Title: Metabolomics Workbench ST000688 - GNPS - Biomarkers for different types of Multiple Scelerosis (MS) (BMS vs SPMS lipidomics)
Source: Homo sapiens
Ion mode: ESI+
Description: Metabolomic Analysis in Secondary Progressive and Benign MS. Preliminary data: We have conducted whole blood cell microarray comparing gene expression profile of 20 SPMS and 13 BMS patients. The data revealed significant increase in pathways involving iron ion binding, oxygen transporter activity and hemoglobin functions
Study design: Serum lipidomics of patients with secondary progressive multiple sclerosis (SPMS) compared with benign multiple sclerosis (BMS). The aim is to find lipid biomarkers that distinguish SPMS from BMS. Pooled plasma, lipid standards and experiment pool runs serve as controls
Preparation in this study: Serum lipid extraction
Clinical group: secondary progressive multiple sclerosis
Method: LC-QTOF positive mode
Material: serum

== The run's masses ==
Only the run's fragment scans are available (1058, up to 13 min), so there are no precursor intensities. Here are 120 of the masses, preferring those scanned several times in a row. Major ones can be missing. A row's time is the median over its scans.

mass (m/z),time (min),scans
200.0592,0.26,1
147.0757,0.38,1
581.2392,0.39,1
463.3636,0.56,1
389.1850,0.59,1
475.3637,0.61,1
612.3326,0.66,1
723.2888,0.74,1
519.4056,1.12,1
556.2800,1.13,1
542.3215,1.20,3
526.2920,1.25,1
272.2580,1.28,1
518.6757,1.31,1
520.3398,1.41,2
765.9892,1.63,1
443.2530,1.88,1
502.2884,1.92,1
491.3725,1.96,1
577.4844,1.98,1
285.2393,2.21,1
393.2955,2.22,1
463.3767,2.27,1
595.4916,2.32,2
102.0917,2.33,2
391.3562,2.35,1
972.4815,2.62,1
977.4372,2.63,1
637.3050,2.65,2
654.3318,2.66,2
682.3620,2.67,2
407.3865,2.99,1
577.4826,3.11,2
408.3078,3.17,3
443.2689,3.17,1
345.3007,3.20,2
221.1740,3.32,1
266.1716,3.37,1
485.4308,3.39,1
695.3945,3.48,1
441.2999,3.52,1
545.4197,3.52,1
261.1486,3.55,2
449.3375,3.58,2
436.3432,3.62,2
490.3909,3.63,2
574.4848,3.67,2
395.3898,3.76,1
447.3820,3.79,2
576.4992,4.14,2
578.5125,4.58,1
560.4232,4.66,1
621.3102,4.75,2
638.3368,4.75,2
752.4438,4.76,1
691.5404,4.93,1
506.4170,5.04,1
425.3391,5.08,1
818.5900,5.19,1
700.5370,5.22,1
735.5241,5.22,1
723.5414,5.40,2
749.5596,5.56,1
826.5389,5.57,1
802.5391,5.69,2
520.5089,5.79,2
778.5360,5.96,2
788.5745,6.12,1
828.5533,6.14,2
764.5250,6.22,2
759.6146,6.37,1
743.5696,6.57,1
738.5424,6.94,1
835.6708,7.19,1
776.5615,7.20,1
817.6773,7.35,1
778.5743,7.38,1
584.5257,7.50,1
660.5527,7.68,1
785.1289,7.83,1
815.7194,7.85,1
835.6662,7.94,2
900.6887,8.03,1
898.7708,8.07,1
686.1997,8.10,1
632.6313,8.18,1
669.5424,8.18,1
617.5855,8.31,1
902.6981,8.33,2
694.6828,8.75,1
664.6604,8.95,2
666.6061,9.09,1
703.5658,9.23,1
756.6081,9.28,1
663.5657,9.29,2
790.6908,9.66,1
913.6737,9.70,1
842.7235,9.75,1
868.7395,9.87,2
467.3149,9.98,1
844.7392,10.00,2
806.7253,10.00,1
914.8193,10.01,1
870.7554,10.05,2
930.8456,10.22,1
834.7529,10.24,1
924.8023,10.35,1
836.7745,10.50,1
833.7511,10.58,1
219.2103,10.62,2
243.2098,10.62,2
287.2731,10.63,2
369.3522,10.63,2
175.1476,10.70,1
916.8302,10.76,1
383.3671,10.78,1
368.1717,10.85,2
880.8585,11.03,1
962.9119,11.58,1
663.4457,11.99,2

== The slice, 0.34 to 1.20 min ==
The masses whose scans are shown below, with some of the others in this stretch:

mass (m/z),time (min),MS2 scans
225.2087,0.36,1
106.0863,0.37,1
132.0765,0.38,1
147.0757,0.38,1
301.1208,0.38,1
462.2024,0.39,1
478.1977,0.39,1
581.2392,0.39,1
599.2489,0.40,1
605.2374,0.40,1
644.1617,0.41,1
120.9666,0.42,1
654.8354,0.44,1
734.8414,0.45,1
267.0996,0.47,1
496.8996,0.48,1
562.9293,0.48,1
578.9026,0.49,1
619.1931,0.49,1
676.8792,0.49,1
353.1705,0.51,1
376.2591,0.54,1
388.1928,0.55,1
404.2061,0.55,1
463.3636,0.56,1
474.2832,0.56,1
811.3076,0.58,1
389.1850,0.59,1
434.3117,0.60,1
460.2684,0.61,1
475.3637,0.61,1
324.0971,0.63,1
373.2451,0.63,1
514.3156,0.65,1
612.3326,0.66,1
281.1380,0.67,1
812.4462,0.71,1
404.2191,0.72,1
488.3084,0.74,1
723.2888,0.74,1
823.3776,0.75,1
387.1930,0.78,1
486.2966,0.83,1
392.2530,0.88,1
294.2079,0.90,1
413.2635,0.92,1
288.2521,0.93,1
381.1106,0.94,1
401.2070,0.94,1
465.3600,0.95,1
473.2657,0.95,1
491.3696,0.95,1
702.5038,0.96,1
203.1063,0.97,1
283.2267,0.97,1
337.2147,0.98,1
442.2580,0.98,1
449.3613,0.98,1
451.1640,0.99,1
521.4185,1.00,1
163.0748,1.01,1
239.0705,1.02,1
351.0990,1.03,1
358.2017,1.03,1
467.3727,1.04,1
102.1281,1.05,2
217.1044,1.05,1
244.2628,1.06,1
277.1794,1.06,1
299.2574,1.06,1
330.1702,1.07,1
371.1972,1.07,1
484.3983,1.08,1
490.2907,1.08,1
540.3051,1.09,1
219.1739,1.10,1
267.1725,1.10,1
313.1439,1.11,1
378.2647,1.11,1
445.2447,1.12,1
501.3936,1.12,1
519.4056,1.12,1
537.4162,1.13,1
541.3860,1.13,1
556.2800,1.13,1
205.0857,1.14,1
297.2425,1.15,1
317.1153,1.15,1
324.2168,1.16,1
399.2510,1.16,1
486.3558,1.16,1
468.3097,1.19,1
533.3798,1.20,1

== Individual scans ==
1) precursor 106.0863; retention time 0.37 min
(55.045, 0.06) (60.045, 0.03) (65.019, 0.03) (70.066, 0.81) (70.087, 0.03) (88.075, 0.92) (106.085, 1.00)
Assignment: Precursor loses H2O to 88.075, 2 H2O to 70.066. Low-mass fragments fit 88.075 C4H10NO+. No formula scored well. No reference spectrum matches.

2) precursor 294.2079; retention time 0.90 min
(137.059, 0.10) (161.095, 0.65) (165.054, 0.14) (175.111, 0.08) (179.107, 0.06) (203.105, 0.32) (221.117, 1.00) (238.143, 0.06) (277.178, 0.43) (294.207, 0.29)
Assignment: Ion formula C17H28NO3+; adduct and structure open.
Peak formulas, by exact mass: 294.207 precursor; 277.178 C17H25O3+ loss of NH3; 238.143 C13H20NO3+ loss of C4H8; 221.117 C13H17O3+ loss of C4H11N; 179.107 C11H15O2+ loss of C6H13NO; 175.111 C12H15O+ loss of C5H13NO2; 165.054 C9H9O3+ loss of C8H19N; 161.095 C11H13O+ loss of C6H15NO2; 137.059 C8H9O2+ loss of C9H19NO

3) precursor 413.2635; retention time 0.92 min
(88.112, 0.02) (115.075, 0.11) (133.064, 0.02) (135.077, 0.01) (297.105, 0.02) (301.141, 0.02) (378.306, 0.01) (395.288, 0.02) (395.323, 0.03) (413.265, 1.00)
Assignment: Low-mass fragments fit 88.112 C5H14N+. No formula scored well. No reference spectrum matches.

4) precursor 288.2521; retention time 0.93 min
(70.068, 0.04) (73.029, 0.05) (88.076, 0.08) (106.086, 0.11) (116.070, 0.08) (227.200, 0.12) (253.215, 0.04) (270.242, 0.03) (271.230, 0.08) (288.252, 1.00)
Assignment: [M+H]+ of C16H33NO3; a weak lead is Lauryl diethanolamide, CCCCCCCCCCCC(=O)N(CCO)CCO or something close to it.
Peak formulas, by exact mass: 288.252 precursor; 270.242 C16H32NO2+ loss of H2O; 253.215 C16H29O2+ loss of H2O + NH3; 227.200 C14H27O2+ loss of C2H7NO; 116.070 C5H10NO2+ loss of C11H24O; 106.086 C4H12NO2+ loss of C12H22O; 88.076 C4H10NO+; 73.029 C3H5O2+

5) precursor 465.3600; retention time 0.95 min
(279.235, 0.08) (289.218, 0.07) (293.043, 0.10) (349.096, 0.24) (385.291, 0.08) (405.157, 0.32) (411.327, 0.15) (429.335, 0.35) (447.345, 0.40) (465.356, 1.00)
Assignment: Best ion formula, uncertain: C28H49O5+. This scan alone may not settle the call.

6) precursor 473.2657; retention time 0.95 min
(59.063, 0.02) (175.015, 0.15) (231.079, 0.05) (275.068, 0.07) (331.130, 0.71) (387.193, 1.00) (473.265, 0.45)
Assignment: Formula candidates: C29H38NaO4+ 0.09. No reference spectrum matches.

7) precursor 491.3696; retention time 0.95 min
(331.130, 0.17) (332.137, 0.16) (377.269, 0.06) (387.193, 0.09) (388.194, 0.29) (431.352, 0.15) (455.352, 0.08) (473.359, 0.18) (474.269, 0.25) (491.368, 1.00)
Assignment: Precursor loses H2O to 473.359. No formula scored well. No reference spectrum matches.

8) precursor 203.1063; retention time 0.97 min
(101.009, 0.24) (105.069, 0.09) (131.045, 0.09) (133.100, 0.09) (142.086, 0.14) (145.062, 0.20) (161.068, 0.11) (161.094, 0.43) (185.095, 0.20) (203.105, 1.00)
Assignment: Ion formula C13H15O2+; adduct and structure open. This scan alone may not settle the call.

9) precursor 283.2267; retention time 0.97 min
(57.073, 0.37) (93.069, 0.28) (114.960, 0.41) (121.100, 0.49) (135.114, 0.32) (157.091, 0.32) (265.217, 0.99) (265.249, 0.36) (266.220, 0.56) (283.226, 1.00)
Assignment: Ion formula C17H31O3+; adduct and structure open.

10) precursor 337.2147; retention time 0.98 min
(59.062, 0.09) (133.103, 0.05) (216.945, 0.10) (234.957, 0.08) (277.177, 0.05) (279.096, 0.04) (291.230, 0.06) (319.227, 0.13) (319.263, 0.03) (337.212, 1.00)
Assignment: Best ion formula, uncertain: C18H34KO3+. This ion alone may not settle the call.

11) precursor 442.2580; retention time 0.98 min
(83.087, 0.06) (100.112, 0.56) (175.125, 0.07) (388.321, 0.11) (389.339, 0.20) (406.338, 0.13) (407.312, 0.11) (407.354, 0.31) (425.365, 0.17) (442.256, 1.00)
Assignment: Low-mass fragments fit 100.112 C6H14N+. No formula scored well. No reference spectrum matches.

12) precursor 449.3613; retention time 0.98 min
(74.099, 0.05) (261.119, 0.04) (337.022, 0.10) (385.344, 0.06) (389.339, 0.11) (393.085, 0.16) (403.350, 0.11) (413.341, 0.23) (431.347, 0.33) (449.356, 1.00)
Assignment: Precursor loses 2 H2O to 413.341, C2H4O2 to 389.339, CH2O2 + H2O to 385.344. No formula scored well. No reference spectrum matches.

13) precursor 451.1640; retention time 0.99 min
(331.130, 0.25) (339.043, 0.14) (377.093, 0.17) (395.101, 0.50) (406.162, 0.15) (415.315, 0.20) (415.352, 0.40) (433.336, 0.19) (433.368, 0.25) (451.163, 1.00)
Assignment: Best ion formula, uncertain: C23H24ClN6O2+.

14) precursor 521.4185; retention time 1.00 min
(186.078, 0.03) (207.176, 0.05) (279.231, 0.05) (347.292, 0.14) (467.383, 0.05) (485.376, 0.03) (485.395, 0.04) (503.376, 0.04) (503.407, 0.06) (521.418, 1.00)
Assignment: Best ion formula, uncertain: C32H57O5+.
Peak formulas, by exact mass: 521.418 precursor; 503.407 C32H55O4+ loss of H2O; 485.395 C32H53O3+ loss of 2 H2O; 347.292 C23H39O2+ loss of C9H18O3; 279.231 C18H31O2+
Candidates for C32H56O5 [M+H]+, with the chance of each: CCCCCCCCOC(=O)CCC(C)C1CCC2C3C(O)CC4CC(O)CCC4(C)C3CC(O)C12C (0.34); CC(C)CCCCCOC(=O)CCC(C)C1CCC2C3C(O)CC4CC(O)CCC4(C)C3CC(O)C12C (0.08); not listed (0.58)

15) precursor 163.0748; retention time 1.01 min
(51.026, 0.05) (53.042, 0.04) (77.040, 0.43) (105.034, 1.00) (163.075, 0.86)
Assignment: Best ion formula, uncertain: C10H11O2+. May be an in-source fragment.
Peak formulas, by exact mass: 163.075 precursor; 105.034 C7H5O+ loss of C3H6O

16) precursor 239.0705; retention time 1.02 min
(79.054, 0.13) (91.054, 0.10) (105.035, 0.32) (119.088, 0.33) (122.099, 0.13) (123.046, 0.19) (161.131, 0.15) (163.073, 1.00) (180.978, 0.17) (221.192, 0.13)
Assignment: Ion formula C15H11O3+; adduct and structure open. This scan alone may not settle the call. Some main peaks are unassigned, so the spectrum may be mixed.

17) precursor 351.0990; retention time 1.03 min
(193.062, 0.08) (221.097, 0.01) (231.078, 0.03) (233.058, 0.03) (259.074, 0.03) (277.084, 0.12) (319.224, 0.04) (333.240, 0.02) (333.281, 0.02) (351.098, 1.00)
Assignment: Best ion formula, uncertain: C19H20KO4+. This ion alone may not settle the call.

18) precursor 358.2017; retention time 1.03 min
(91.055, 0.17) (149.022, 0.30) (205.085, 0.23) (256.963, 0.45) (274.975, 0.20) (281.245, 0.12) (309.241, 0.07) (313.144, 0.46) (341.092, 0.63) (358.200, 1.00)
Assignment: Precursor loses C2H7N to 313.144. Low-mass fragments fit 91.055 C7H7+. No formula scored well. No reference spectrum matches.

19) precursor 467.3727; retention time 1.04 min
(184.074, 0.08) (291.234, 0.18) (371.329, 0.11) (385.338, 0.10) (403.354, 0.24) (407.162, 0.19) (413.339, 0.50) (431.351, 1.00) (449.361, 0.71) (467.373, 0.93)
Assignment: Best ion formula, uncertain: C28H51O5+. This scan alone may not settle the call.
Peak formulas, by exact mass: 467.373 precursor; 449.361 C28H49O4+ loss of H2O; 431.351 C28H47O3+ loss of 2 H2O; 413.339 C28H45O2+ loss of 3 H2O; 403.354 C27H47O2+ loss of CH2O2 + H2O; 371.329 C26H43O+

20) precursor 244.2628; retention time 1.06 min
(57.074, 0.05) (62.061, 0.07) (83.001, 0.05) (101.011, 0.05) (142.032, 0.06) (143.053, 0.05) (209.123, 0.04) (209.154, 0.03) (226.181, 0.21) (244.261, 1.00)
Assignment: Low-mass fragments fit 62.061 C2H8NO+. No formula scored well. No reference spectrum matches.

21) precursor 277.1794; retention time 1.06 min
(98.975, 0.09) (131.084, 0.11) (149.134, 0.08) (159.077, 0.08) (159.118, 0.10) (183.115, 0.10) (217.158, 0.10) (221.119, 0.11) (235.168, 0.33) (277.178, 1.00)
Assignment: C17H25O3+; most likely C17H24O3 as [M+H]+. No structure assigned.

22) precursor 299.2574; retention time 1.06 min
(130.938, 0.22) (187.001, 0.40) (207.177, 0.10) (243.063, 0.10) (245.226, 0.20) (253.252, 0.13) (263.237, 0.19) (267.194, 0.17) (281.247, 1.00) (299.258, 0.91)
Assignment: Best ion formula, uncertain: C18H35O3+. This scan alone may not settle the call.
Peak formulas, by exact mass: 299.258 precursor; 281.247 C18H33O2+ loss of H2O; 263.237 C18H31O+ loss of 2 H2O; 253.252 C17H33O+ loss of CH2O2; 245.226 C18H29+ loss of 3 H2O

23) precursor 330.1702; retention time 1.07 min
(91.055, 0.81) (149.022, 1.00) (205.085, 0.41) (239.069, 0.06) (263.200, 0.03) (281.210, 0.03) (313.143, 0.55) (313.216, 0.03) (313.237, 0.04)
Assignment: [M+NH4]+ of C19H20O4: Benzyl butyl phthalate, CCCCOC(=O)c1ccccc1C(=O)OCc1ccccc1, or an isomer much like it.
Peak formulas, by exact mass: 313.143 C19H21O4+ loss of NH3; 205.085 C12H13O3+ loss of C7H11NO; 149.022 C8H5O3+ loss of C11H19NO; 91.055 C7H7+

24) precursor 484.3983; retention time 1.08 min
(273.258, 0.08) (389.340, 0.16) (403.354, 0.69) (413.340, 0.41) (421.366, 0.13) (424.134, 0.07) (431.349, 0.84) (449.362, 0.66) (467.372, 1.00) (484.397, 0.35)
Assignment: Best ion formula, uncertain: C28H54NO5+. This ion alone may not settle the call.
Peak formulas, by exact mass: 484.397 precursor; 467.372 C28H51O5+ loss of NH3; 449.362 C28H49O4+ loss of H2O + NH3; 431.349 C28H47O3+ loss of 2 H2O + NH3; 421.366 C27H49O3+ loss of CH5NO2; 413.340 C28H45O2+; 403.354 C27H47O2+; 389.340 C26H45O2+

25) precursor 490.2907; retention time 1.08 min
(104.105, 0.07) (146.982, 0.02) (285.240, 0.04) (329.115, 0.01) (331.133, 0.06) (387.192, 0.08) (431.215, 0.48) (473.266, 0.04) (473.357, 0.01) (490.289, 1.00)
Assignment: A weak lead: LPC 14:0, C22H46NO7P, [M+Na]+.
Peak formulas, by exact mass: 490.289 precursor; 473.266 C22H43NaO7P+ loss of NH3; 431.215 C19H37NaO7P+ loss of C3H9N; 285.240 C17H33O3+; 146.982 C2H5NaO4P+

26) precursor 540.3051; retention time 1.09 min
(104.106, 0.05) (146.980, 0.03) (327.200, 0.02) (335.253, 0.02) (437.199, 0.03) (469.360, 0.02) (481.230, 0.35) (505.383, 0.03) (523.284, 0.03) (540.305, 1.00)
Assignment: C26H48NNaO7P+; most likely C26H48NO7P as [M+Na]+. No structure assigned.
Peak formulas, by exact mass: 540.305 precursor; 481.230 C23H39NaO7P+ loss of C3H9N; 335.253 C19H36NaO3+; 104.106 C5H14NO+

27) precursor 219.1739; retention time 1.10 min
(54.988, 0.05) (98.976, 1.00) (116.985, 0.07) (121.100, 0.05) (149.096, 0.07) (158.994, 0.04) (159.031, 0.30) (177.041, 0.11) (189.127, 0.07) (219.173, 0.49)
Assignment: Best ion formula, uncertain: C15H23O+. The call may need more than this one scan. Some main peaks are unassigned, so the spectrum may be mixed.

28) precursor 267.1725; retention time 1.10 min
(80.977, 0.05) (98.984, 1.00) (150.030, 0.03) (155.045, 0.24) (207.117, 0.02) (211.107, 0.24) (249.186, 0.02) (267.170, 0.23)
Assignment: Formula candidates: C12H28O4P+ 0.12. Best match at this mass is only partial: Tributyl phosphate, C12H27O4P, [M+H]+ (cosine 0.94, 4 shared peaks).

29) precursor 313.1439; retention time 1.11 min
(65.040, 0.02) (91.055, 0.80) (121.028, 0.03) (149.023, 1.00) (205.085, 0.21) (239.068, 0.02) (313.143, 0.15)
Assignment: [M+H]+ of C19H20O4; a weak lead is Benzyl butyl phthalate, CCCCOC(=O)c1ccccc1C(=O)OCc1ccccc1 or something close to it.
Peak formulas, by exact mass: 313.143 precursor; 205.085 C12H13O3+ loss of C7H8O; 149.023 C8H5O3+ loss of C11H16O; 91.055 C7H7+

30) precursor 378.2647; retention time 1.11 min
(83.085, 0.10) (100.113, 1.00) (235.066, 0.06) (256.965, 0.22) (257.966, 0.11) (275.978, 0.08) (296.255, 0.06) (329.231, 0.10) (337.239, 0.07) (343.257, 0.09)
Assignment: Low-mass fragments fit 100.113 C6H14N+, 83.085 C6H11+. No formula scored well. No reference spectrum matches.

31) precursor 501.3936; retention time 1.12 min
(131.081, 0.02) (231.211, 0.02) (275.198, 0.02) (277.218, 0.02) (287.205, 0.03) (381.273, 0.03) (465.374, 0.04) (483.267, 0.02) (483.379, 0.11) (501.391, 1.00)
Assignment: Best ion formula, uncertain: C32H53O4+.
Peak formulas, by exact mass: 501.391 precursor; 483.379 C32H51O3+ loss of H2O; 465.374 C32H49O2+ loss of 2 H2O; 275.198 C18H27O2+; 231.211 C17H27+

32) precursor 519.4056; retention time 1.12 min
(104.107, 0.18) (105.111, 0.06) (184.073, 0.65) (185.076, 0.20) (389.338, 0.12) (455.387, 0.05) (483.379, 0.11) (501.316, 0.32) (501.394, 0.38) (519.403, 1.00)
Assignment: Precursor loses H2O to 501.394. Low-mass fragments fit 104.107 C5H14NO+. No formula scored well. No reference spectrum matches.

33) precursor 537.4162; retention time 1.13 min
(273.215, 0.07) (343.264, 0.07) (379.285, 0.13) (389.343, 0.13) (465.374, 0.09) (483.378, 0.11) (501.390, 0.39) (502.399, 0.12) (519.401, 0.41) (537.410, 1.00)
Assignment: Best ion formula, uncertain: C32H57O6+.
Peak formulas, by exact mass: 537.410 precursor; 519.401 C32H55O5+ loss of H2O; 502.399 C32H54O4+•; 501.390 C32H53O4+ loss of 2 H2O; 465.374 C32H49O2+; 389.343 C26H45O2+ loss of C6H12O4; 379.285 C23H39O4+ loss of C9H18O2

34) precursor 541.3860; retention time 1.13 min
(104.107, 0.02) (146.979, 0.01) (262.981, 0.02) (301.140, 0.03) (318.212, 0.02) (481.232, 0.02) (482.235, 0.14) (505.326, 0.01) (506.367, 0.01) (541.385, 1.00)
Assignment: Best ion formula, uncertain: C32H54NaO5+. This ion alone may not settle the call.

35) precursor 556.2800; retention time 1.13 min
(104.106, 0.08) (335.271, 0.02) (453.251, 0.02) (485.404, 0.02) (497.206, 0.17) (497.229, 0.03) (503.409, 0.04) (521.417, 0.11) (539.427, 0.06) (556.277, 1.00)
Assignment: Comes out with scan 26, and together they fit one molecule, C26H48NO7P, as [M+Na]+ there and [M+K]+ here. From this scan alone: Precursor loses C3H9N to 497.206. Low-mass fragments fit 104.106 C5H14NO+. No formula scored well. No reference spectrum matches.

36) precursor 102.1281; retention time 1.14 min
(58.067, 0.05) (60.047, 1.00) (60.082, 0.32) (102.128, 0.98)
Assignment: Best ion formula, uncertain: C6H16N+.

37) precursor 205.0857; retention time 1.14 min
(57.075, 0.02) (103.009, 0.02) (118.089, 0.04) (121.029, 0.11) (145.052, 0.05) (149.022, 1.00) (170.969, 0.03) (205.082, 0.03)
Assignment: C12H13O3+; most likely C12H12O3 as [M+H]+. No structure assigned. This scan alone may not settle the call.
Peak formulas, by exact mass: 149.022 C8H5O3+ loss of C4H8

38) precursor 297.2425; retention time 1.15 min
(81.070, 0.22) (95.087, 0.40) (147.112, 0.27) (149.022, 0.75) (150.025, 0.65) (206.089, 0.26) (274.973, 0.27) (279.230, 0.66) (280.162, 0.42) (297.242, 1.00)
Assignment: Ion formula C18H33O3+; adduct and structure open.

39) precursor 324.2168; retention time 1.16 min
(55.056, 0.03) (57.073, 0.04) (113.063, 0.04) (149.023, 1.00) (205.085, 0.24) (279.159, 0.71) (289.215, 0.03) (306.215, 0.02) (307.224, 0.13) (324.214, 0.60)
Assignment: Ion formula C18H30NO4+; adduct and structure open. This scan alone may not settle the call.
Peak formulas, by exact mass: 324.214 precursor; 279.159 C16H23O4+ loss of C2H7N; 149.023 C8H5O3+

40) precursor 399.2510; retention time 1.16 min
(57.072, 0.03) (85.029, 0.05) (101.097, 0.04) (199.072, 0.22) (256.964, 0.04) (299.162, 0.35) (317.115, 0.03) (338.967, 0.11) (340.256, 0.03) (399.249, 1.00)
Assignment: [M+H]+ of C18H39O7P; probably Tri(butoxyethyl)phosphate, CCCCOCCOP(=O)(OCCOCCCC)OCCOCCCC or a near isomer.
Peak formulas, by exact mass: 399.249 precursor; 299.162 C12H28O6P+ loss of C6H12O; 199.072 C6H16O5P+; 85.029 C4H5O2+
Candidates for C18H39O7P [M+H]+, with the chance of each: Tri(butoxyethyl)phosphate, CCCCOCCOP(=O)(OCCOCCCC)OCCOCCCC (0.52); tris[1-(2-methylpropoxy)ethyl] phosphate, CC(C)COC(C)OP(=O)(OC(C)OCC(C)C)OC(C)OCC(C)C (0.12); tris(2-butan-2-yloxyethyl) phosphate, CCC(C)OCCOP(=O)(OCCOC(C)CC)OCCOC(C)CC (0.04); not listed (0.32)

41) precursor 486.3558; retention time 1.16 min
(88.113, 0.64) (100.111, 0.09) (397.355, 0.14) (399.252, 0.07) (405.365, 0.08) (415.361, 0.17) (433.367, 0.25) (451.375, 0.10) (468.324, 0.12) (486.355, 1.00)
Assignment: Low-mass fragments fit 100.111 C6H14N+, 88.113 C5H14N+. No formula scored well. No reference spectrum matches.

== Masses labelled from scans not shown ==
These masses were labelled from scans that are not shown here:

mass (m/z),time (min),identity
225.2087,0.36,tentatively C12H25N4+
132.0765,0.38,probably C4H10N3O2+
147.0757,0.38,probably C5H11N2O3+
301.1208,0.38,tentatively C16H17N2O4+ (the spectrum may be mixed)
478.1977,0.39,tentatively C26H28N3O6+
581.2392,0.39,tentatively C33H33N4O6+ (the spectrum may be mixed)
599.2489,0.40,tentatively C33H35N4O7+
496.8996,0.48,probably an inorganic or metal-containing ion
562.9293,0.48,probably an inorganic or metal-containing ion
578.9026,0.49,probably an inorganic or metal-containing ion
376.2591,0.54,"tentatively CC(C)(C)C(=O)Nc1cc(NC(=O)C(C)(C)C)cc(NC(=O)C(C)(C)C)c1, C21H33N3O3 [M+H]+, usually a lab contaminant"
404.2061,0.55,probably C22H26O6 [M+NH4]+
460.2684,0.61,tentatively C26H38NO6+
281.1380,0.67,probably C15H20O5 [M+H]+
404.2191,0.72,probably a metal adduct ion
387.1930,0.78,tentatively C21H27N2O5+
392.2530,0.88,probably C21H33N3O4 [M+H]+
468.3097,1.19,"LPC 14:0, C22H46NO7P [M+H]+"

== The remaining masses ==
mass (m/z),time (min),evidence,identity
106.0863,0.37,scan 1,not assigned
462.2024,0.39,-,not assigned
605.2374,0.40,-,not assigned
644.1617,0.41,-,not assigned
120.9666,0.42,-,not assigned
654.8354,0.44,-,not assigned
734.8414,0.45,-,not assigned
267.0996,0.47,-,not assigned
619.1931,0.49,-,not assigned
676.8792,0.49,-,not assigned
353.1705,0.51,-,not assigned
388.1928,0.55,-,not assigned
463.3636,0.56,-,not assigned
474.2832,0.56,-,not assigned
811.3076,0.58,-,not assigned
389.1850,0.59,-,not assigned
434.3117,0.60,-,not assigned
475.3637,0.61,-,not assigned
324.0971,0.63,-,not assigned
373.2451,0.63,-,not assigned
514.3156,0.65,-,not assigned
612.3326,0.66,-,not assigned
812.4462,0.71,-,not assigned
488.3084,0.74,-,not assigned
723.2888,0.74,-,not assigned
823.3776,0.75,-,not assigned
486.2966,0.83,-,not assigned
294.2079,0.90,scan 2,C17H28NO3+
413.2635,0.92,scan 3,not assigned
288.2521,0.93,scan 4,"tentatively Lauryl diethanolamide or an isomer, C16H33NO3 [M+H]+, usually a lab contaminant"
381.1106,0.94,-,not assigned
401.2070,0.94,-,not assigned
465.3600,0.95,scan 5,tentatively C28H49O5+
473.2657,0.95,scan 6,not assigned
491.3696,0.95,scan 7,not assigned
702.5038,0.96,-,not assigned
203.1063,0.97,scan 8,probably C13H15O2+
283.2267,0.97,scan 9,probably C17H31O3+
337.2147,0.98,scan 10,tentatively C18H34KO3+
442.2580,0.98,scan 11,not assigned
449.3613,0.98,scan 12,not assigned
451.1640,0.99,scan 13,tentatively C23H24ClN6O2+
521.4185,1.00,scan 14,tentatively C32H57O5+
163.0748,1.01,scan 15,tentatively C10H11O2+
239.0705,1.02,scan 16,probably C15H11O3+ (the spectrum may be mixed)
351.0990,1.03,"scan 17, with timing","probably [M+K]+ of the molecule that gives 330.1702 (Benzyl butyl phthalate or an isomer), usually a lab contaminant"
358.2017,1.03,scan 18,not assigned
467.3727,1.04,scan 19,tentatively C28H51O5+
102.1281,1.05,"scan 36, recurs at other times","tentatively C6H16N+ (perhaps background, or a peak's tail)"
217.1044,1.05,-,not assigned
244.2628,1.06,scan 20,not assigned
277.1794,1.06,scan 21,probably C17H24O3 [M+H]+
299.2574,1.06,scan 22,tentatively C18H35O3+
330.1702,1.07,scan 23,"Benzyl butyl phthalate or an isomer, C19H20O4 [M+NH4]+, usually a lab contaminant"
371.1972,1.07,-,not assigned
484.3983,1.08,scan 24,tentatively C28H54NO5+
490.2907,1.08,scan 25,"tentatively LPC 14:0, C22H46NO7P [M+Na]+"
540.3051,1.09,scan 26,probably C26H48NO7P [M+Na]+
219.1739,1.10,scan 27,tentatively C15H23O+ (the spectrum may be mixed)
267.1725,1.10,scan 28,not assigned
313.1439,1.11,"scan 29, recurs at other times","tentatively Benzyl butyl phthalate or an isomer, C19H20O4 [M+H]+, usually a lab contaminant (perhaps background, or a peak's tail)"
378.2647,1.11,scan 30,not assigned
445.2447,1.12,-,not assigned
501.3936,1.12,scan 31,tentatively C32H53O4+
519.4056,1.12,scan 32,not assigned
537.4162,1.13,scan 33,tentatively C32H57O6+
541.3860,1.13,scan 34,tentatively C32H54NaO5+
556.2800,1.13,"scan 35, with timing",probably [M+K]+ of the molecule that gives 540.3051 (C26H48NO7P)
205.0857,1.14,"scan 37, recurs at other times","probably C12H12O3 [M+H]+ (perhaps background, or a peak's tail)"
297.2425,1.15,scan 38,probably C18H33O3+
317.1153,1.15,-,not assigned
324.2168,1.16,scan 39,probably C18H30NO4+
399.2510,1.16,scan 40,"likely Tri(butoxyethyl)phosphate or an isomer, C18H39O7P [M+H]+, usually a lab contaminant"
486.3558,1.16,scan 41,not assigned
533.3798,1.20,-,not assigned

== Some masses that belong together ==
- At 1.07 min, 2 masses probably come from one molecule, Benzyl butyl phthalate or an isomer (C19H20O4), usually a lab contaminant: 330.1702 [M+NH4]+ and 351.0990 [M+K]+.
- At 1.09 min, 2 masses probably come from one molecule, C26H48NO7P: 540.3051 [M+Na]+ and 556.2800 [M+K]+.